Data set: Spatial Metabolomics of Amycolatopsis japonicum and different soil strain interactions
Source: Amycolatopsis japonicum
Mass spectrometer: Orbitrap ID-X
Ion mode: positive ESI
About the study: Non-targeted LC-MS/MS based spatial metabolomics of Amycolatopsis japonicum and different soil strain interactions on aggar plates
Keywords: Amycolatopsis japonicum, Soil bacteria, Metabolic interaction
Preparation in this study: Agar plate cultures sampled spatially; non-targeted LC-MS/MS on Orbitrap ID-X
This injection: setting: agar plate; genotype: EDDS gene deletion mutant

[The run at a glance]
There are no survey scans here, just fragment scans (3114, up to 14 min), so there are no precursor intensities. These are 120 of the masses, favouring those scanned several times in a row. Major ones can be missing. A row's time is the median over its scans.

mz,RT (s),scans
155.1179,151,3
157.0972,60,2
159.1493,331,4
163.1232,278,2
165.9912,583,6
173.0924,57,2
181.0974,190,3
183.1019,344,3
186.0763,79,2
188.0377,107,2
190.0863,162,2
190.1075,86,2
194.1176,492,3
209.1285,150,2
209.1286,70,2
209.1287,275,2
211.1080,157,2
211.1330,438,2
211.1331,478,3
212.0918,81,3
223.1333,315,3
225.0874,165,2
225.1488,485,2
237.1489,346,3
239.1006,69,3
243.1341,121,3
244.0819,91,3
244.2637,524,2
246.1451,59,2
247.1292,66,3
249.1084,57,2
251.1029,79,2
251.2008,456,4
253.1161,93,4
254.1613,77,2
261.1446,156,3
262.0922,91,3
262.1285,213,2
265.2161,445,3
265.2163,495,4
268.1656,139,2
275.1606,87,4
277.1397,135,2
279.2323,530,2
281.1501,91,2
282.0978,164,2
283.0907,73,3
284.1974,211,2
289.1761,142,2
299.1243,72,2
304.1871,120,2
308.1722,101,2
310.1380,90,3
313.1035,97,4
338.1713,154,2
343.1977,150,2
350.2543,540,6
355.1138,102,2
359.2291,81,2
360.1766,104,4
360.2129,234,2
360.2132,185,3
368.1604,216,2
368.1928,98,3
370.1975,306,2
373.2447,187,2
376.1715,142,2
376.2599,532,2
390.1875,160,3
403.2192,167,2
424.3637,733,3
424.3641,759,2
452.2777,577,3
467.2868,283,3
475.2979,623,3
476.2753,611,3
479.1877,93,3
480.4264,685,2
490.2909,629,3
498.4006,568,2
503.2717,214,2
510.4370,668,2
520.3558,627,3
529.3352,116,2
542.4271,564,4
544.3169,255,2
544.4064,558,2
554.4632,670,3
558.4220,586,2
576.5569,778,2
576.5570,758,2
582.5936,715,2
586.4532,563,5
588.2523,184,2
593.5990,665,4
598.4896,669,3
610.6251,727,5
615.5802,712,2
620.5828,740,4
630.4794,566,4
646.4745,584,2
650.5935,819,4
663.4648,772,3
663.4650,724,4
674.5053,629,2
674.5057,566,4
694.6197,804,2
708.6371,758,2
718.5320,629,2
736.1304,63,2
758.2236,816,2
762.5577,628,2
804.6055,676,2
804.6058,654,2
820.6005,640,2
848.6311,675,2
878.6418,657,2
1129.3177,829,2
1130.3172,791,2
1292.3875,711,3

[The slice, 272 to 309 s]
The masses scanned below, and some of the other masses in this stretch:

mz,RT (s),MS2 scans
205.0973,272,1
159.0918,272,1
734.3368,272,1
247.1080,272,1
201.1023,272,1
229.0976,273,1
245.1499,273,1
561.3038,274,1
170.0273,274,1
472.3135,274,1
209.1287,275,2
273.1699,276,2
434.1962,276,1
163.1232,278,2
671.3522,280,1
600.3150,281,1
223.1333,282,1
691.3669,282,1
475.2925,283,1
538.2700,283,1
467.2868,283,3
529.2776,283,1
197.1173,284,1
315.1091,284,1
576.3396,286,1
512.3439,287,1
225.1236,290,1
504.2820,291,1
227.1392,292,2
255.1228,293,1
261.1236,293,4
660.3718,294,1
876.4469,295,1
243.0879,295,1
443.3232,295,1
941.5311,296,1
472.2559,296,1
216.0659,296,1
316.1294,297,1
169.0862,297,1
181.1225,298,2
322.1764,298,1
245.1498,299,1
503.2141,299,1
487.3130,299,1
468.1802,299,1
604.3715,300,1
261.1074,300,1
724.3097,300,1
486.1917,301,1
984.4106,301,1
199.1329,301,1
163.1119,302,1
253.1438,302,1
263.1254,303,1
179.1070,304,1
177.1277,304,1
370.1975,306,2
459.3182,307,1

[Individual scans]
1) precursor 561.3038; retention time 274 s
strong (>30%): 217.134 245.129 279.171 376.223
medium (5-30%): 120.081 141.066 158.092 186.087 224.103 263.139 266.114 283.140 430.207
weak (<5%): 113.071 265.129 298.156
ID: Ion C27H41N6O7+, likely [M+H]+ of C27H40N6O7; structure open.
Peak formulas, by exact mass:
113.071 = C5H9N2O+
120.081 = C8H10N+
141.066 = C6H9N2O2+
158.092 = C6H12N3O2+
186.087 = C7H12N3O3+
217.134 = C13H17N2O+
224.103 = C10H14N3O3+
245.129 = C14H17N2O2+
263.139 = C14H19N2O3+
265.129 = C12H17N4O3+
266.114 = C12H16N3O4+
279.171 = C15H23N2O3+
283.140 = C12H19N4O4+
298.156 = C17H20N3O2+
376.223 = C20H30N3O4+
430.207 = C21H28N5O5+

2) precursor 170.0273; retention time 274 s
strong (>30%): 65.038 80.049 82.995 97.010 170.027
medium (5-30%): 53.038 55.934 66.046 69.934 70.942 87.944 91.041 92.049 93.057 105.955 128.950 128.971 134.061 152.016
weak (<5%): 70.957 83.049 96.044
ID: Ion C7H8NO2S+, likely [M+H]+ of C7H7NO2S; structure open.
Peak formulas, by exact mass:
53.038 = C4H5+
65.038 = C5H5+
80.049 = C5H6N+ (loss of C2H2O2S)
82.995 = C4H3S+ (loss of C3H5NO2)
83.049 = C5H7O+ (loss of C2HNOS)
91.041 = C6H5N+•
92.049 = C6H6N+ (loss of CH2O2S)
93.057 = C6H7N+•
96.044 = C5H6NO+ (loss of C2H2OS)
97.010 = C5H5S+ (loss of C2H3NO2)
152.016 = C7H6NOS+ (loss of H2O)
170.027 = C7H8NO2S+ precursor

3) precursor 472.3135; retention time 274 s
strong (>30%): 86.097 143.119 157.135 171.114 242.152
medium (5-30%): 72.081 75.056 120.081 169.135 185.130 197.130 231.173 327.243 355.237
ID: Ion C22H42N5O6+, likely [M+H]+ of C22H41N5O6; structure open.

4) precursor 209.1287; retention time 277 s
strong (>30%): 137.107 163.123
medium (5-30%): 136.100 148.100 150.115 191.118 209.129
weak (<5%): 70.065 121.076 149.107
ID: Ion formula C11H17N2O2+; adduct and structure open.
Peak formulas, by exact mass:
70.065 = C4H8N+
121.076 = C7H9N2+ (loss of C4H8O2)
137.107 = C8H13N2+ (loss of C3H4O2)
149.107 = C9H13N2+ (loss of C2H4O2)
163.123 = C10H15N2+ (loss of CH2O2)
191.118 = C11H15N2O+ (loss of H2O)
209.129 = C11H17N2O2+ precursor

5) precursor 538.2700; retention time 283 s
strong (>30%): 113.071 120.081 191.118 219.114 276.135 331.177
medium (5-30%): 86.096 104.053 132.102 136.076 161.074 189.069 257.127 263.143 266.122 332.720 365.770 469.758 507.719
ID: Tentative composition C25H40N5O6S+.
Peak formulas, by exact mass:
86.096 = C5H12N+
104.053 = C4H10NS+
113.071 = C5H9N2O+
120.081 = C8H10N+
132.102 = C6H14NO2+
136.076 = C8H10NO+
161.074 = C6H13N2OS+
191.118 = C11H15N2O+
219.114 = C12H15N2O2+
263.143 = C19H19O+
276.135 = C16H20O4+•
331.177 = C17H23N4O3+

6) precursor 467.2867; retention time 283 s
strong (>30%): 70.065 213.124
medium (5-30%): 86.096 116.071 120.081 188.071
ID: Ion formula C23H39N4O6+; adduct and structure open.
Peak formulas, by exact mass:
70.065 = C4H8N+
86.096 = C5H12N+
116.071 = C5H10NO2+
120.081 = C8H10N+
188.071 = C11H10NO2+
213.124 = C10H17N2O3+

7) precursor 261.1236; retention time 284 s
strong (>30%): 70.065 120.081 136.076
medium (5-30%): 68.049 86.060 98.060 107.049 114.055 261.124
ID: Ion formula C14H17N2O3+; adduct and structure open.
Peak formulas, by exact mass:
68.049 = C4H6N+
70.065 = C4H8N+
86.060 = C4H8NO+
98.060 = C5H8NO+
107.049 = C7H7O+
114.055 = C5H8NO2+
120.081 = C8H10N+
136.076 = C8H10NO+
261.124 = C14H17N2O3+ precursor

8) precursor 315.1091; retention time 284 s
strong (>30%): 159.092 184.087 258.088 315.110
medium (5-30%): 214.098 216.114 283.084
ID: Ion C15H15N4O4+, likely [M+H]+ of C15H14N4O4; structure open. Likely class: Pteridines and derivatives.
Peak formulas, by exact mass:
159.092 = C10H11N2+
184.087 = C11H10N3+
214.098 = C12H12N3O+
258.088 = C13H12N3O3+ (loss of C2H3NO)
315.110 = C15H15N4O4+ precursor

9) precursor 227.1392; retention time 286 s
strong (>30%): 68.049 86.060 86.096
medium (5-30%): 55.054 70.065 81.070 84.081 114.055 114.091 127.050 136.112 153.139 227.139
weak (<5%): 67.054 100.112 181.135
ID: Formula C11H18N2O3, ion [M+H]+. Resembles cyclo(L-Leu-L-4-Hyp) (CC(C)CC1NC(=O)C2CC(O)CN2C1=O) but not peak for peak; possibly an isomer.
Peak formulas, by exact mass:
68.049 = C4H6N+
86.060 = C4H8NO+
86.096 = C5H12N+
114.055 = C5H8NO2+
114.091 = C6H12NO+
136.112 = C9H14N+ (loss of C2H5NO3)
153.139 = C9H17N2+ (loss of C2H2O3)
227.139 = C11H19N2O3+ precursor

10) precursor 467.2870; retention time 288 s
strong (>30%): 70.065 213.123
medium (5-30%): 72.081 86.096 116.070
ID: Ion C23H39N4O6+, likely [M+H]+ of C23H38N4O6; structure open. Likely class: Polypeptides.
Peak formulas, by exact mass:
70.065 = C4H8N+
72.081 = C4H10N+
86.096 = C5H12N+
116.070 = C5H10NO2+
213.123 = C10H17N2O3+

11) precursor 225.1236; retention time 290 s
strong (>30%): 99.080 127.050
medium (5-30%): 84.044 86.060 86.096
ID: Ion C11H17N2O3+, likely [M+H]+ of C11H16N2O3; structure open.
Peak formulas, by exact mass:
84.044 = C4H6NO+
86.060 = C4H8NO+
86.096 = C5H12N+
99.080 = C6H11O+
127.050 = C5H7N2O2+ (loss of C6H10O)

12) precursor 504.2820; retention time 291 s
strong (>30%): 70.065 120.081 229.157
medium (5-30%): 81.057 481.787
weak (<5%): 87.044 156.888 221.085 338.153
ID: Ion C25H38N5O6+, likely [M+H]+ of C25H37N5O6; structure open.
Peak formulas, by exact mass:
70.065 = C4H8N+
87.044 = C4H7O2+
120.081 = C8H10N+
229.157 = C14H19N3+•
Ranked candidates for C25H37N5O6 [M+H]+:
CC(C)CC(NC(=O)C1CCCN1C(=O)C(CCC(N)=O)NC(=O)C(N)Cc1ccccc1)C(=O)O (in silico), p=0.07
CC(C)CC(NC(=O)C1CCCN1C(=O)C(Cc1ccccc1)NC(=O)C(N)CCC(N)=O)C(=O)O (in silico), p=0.03
CCC(C)C(NC(=O)C1CCCN1C(=O)C(CCC(N)=O)NC(=O)C(N)Cc1ccccc1)C(=O)O (in silico), p=0.03
CCC(C)C(NC(=O)C1CCCN1C(=O)C(Cc1ccccc1)NC(=O)C(N)CCC(N)=O)C(=O)O (in silico), p=0.03
other, p=0.84

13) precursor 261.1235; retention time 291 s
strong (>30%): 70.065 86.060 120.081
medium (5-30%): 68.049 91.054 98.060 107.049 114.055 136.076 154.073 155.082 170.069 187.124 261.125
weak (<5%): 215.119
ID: Ion formula C14H17N2O3+; adduct and structure open.
Peak formulas, by exact mass:
68.049 = C4H6N+
70.065 = C4H8N+
86.060 = C4H8NO+
91.054 = C7H7+
98.060 = C5H8NO+
107.049 = C7H7O+
114.055 = C5H8NO2+
120.081 = C8H10N+
136.076 = C8H10NO+
155.082 = C7H11N2O2+
261.125 = C14H17N2O3+ precursor

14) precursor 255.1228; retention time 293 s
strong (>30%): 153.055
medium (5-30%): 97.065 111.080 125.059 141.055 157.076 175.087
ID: Ion C13H19O5+, likely [M+H]+ of C13H18O5; structure open.
Peak formulas, by exact mass:
97.065 = C6H9O+
111.080 = C7H11O+
125.059 = C7H9O2+
141.055 = C7H9O3+
153.055 = C8H9O3+

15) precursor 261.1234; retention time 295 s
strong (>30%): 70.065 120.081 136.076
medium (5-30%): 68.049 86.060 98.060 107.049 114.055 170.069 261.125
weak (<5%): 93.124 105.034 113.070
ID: Ion formula C14H17N2O3+; adduct and structure open.
Peak formulas, by exact mass:
68.049 = C4H6N+
70.065 = C4H8N+
86.060 = C4H8NO+
98.060 = C5H8NO+
105.034 = C7H5O+
107.049 = C7H7O+
114.055 = C5H8NO2+
120.081 = C8H10N+
136.076 = C8H10NO+
261.125 = C14H17N2O3+ precursor

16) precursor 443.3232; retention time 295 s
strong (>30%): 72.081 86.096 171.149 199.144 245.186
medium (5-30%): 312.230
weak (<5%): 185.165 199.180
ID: Ion C22H43N4O5+, likely [M+H]+ of C22H42N4O5; structure open.
Peak formulas, by exact mass:
72.081 = C4H10N+
86.096 = C5H12N+
171.149 = C9H19N2O+
185.165 = C10H21N2O+
199.144 = C10H19N2O2+
199.180 = C11H23N2O+
245.186 = C12H25N2O3+

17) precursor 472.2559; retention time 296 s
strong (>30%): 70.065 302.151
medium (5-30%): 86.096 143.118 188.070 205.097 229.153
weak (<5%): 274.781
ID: Ion C24H34N5O5+, likely [M+H]+ of C24H33N5O5; structure open.
Peak formulas, by exact mass:
70.065 = C4H8N+
86.096 = C5H12N+
143.118 = C7H15N2O+
188.070 = C11H10NO2+
205.097 = C11H13N2O2+
302.151 = C16H20N3O3+
Ranked candidates for C24H33N5O5 [M+H]+:
CCC(C)C(NC(=O)CN)C(=O)N1CCCC1C(=O)NC(Cc1c[nH]c2ccccc12)C(=O)O (in silico), p=0.13
CC(C)CC(NC(=O)CN)C(=O)N1CCCC1C(=O)NC(Cc1c[nH]c2ccccc12)C(=O)O (in silico), p=0.09
other, p=0.78

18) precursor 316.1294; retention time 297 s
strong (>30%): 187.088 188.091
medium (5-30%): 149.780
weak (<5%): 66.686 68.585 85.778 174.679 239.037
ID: Ion C16H18N3O4+, likely [M+H]+ of C16H17N3O4; structure open.
Peak formulas, by exact mass:
188.091 = C8H14NO4+

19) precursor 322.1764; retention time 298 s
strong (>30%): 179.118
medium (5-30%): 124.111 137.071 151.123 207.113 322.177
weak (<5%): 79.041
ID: Ion C16H24N3O4+, likely [M+H]+ of C16H23N3O4; structure open.
Peak formulas, by exact mass:
124.111 = C8H14N+
137.071 = C7H9N2O+
151.123 = C9H15N2+
179.118 = C10H15N2O+
207.113 = C11H15N2O2+
322.177 = C16H24N3O4+ precursor

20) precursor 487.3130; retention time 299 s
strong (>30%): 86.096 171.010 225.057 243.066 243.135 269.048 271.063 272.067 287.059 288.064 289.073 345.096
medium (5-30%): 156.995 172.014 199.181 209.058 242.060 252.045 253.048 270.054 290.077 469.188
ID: Ion formula C23H43N4O7+; adduct and structure open. This scan alone may not settle the call. Much of the strong signal is not assigned to this ion.

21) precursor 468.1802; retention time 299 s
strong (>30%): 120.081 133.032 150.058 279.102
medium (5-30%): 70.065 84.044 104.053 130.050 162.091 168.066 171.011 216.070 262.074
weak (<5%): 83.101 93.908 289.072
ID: Ion C21H30N3O7S+, likely [M+H]+ of C21H29N3O7S; structure open. Likely class: Carboxylic acids and derivatives.
Peak formulas, by exact mass:
70.065 = C4H8N+
84.044 = C4H6NO+
104.053 = C4H10NS+
120.081 = C8H10N+
130.050 = C5H8NO3+
133.032 = C5H9O2S+
150.058 = C5H12NO2S+
162.091 = C10H12NO+
168.066 = C8H10NO3+
171.011 = C7H7O3S+
216.070 = C9H14NO3S+
262.074 = C10H16NO5S+
279.102 = C18H15O3+
Ranked candidates for C21H29N3O7S [M+H]+:
CSCCC(NC(=O)CCC(NC(=O)C(Cc1ccccc1)NC(C)=O)C(=O)O)C(=O)O (in silico), p=0.22
other, p=0.78

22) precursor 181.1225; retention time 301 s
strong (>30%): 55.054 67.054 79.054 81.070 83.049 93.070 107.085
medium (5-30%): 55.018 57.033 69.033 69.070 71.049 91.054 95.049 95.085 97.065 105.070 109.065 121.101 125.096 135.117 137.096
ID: Ion formula C11H17O2+; adduct and structure open.
Peak formulas, by exact mass:
55.018 = C3H3O+
55.054 = C4H7+
57.033 = C3H5O+
67.054 = C5H7+
69.033 = C4H5O+
69.070 = C5H9+
71.049 = C4H7O+
79.054 = C6H7+
81.070 = C6H9+
83.049 = C5H7O+ (loss of C6H10O)
91.054 = C7H7+ (loss of C4H10O2)
93.070 = C7H9+ (loss of C4H8O2)
95.049 = C6H7O+ (loss of C5H10O)
95.085 = C7H11+ (loss of C4H6O2)
97.065 = C6H9O+ (loss of C5H8O)
105.070 = C8H9+ (loss of C3H8O2)
107.085 = C8H11+ (loss of C3H6O2)
109.065 = C7H9O+ (loss of C4H8O)
121.101 = C9H13+ (loss of C2H4O2)
125.096 = C8H13O+ (loss of C3H4O)
135.117 = C10H15+ (loss of CH2O2)
137.096 = C9H13O+ (loss of C2H4O)

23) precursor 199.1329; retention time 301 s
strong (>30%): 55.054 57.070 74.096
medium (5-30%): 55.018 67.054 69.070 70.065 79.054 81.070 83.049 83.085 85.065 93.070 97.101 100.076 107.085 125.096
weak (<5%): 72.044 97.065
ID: Ion formula C11H19O3+; adduct and structure open.
Peak formulas, by exact mass:
55.018 = C3H3O+
55.054 = C4H7+
57.070 = C4H9+
67.054 = C5H7+
69.070 = C5H9+
79.054 = C6H7+
81.070 = C6H9+
83.049 = C5H7O+
83.085 = C6H11+
85.065 = C5H9O+
93.070 = C7H9+
97.065 = C6H9O+
97.101 = C7H13+
107.085 = C8H11+ (loss of C3H8O3)
125.096 = C8H13O+ (loss of C3H6O2)

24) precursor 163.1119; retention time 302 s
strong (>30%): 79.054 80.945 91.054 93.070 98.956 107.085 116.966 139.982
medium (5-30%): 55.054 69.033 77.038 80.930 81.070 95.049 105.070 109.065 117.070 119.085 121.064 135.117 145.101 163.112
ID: Ion formula C11H15O+; adduct and structure open.
Peak formulas, by exact mass:
55.054 = C4H7+
69.033 = C4H5O+ (loss of C7H10)
77.038 = C6H5+ (loss of C5H10O)
79.054 = C6H7+ (loss of C5H8O)
81.070 = C6H9+ (loss of C5H6O)
91.054 = C7H7+ (loss of C4H8O)
93.070 = C7H9+ (loss of C4H6O)
95.049 = C6H7O+ (loss of C5H8)
105.070 = C8H9+ (loss of C3H6O)
107.085 = C8H11+ (loss of C3H4O)
109.065 = C7H9O+ (loss of C4H6)
117.070 = C9H9+ (loss of C2H6O)
119.085 = C9H11+ (loss of C2H4O)
121.064 = C8H9O+ (loss of C3H6)
135.117 = C10H15+ (loss of CO)
145.101 = C11H13+ (loss of H2O)
163.112 = C11H15O+ precursor

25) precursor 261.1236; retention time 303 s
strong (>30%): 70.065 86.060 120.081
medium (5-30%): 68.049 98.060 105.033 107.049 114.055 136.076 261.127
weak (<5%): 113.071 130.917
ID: Ion formula C14H17N2O3+; adduct and structure open.
Peak formulas, by exact mass:
68.049 = C4H6N+
70.065 = C4H8N+
86.060 = C4H8NO+
98.060 = C5H8NO+
105.033 = C7H5O+
107.049 = C7H7O+
113.071 = C5H9N2O+
114.055 = C5H8NO2+
120.081 = C8H10N+
136.076 = C8H10NO+

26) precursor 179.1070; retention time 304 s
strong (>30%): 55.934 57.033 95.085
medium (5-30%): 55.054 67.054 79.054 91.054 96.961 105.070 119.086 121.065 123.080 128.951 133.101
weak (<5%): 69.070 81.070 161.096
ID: Ion formula C11H15O2+; adduct and structure open.
Peak formulas, by exact mass:
55.054 = C4H7+
57.033 = C3H5O+
67.054 = C5H7+
69.070 = C5H9+
79.054 = C6H7+
81.070 = C6H9+ (loss of C5H6O2)
91.054 = C7H7+ (loss of C4H8O2)
95.085 = C7H11+ (loss of C4H4O2)
105.070 = C8H9+ (loss of C3H6O2)
119.086 = C9H11+ (loss of C2H4O2)
121.065 = C8H9O+ (loss of C3H6O)
123.080 = C8H11O+ (loss of C3H4O)
133.101 = C10H13+ (loss of CH2O2)
161.096 = C11H13O+ (loss of H2O)

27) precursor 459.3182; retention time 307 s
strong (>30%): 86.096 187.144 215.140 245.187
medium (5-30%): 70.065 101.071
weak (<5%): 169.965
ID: Ion formula C22H43N4O6+; adduct and structure open.
Peak formulas, by exact mass:
70.065 = C4H8N+
86.096 = C5H12N+
101.071 = C4H9N2O+
187.144 = C9H19N2O2+
215.140 = C10H19N2O3+
245.187 = C12H25N2O3+

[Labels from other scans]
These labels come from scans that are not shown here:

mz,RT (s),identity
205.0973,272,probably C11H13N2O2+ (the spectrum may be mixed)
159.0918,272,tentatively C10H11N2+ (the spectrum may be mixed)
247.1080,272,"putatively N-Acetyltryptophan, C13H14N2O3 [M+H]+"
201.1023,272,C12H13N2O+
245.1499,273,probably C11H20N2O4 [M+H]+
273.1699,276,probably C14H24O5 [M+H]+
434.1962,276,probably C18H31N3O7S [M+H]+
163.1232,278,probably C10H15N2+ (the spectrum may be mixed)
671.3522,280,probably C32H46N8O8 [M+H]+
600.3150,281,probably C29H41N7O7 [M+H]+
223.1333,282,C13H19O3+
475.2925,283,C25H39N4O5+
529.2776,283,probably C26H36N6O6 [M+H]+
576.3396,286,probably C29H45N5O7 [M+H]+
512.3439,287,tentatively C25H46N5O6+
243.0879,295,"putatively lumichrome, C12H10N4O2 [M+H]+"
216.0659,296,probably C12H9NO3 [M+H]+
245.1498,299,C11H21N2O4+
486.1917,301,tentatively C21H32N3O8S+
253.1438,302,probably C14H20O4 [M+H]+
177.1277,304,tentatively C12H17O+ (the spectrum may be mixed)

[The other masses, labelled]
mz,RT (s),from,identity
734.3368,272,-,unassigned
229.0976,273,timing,probably [M+H-H2O]+ of the molecule that gives 247.1080 (putatively N-Acetyltryptophan)
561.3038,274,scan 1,probably C27H40N6O7 [M+H]+
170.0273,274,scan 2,probably C7H7NO2S [M+H]+
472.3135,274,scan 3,probably C22H41N5O6 [M+H]+
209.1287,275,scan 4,C11H17N2O2+
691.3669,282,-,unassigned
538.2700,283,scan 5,tentatively C25H40N5O6S+
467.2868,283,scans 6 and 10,probably C23H38N4O6 [M+H]+
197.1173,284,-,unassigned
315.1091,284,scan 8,probably C15H14N4O4 [M+H]+
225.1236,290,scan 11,probably C11H16N2O3 [M+H]+
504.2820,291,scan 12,probably C25H37N5O6 [M+H]+
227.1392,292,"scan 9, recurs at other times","tentatively cyclo(L-Leu-L-4-Hyp) or an isomer, C11H18N2O3 [M+H]+ (perhaps background, or a peak's tail)"
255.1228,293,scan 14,probably C13H18O5 [M+H]+
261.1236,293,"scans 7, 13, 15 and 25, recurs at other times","C14H17N2O3+ (perhaps background, or a peak's tail)"
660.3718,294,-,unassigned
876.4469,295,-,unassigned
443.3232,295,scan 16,probably C22H42N4O5 [M+H]+
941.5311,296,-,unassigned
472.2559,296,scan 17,probably C24H33N5O5 [M+H]+
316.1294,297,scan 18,probably C16H17N3O4 [M+H]+
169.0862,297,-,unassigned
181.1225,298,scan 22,C11H17O2+
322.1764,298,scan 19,probably C16H23N3O4 [M+H]+
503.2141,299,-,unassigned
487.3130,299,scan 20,probably C23H43N4O7+ (the spectrum may be mixed)
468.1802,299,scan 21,probably C21H29N3O7S [M+H]+
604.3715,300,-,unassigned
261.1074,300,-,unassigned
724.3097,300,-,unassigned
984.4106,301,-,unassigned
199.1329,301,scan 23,C11H19O3+
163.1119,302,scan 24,C11H15O+
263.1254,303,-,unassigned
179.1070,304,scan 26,C11H15O2+
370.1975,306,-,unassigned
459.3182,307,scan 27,C22H43N4O6+

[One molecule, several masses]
- At 272 s, 2 masses probably come from one molecule, putatively N-Acetyltryptophan (C13H14N2O3): 247.1080 [M+H]+ and 229.0976 [M+H-H2O]+.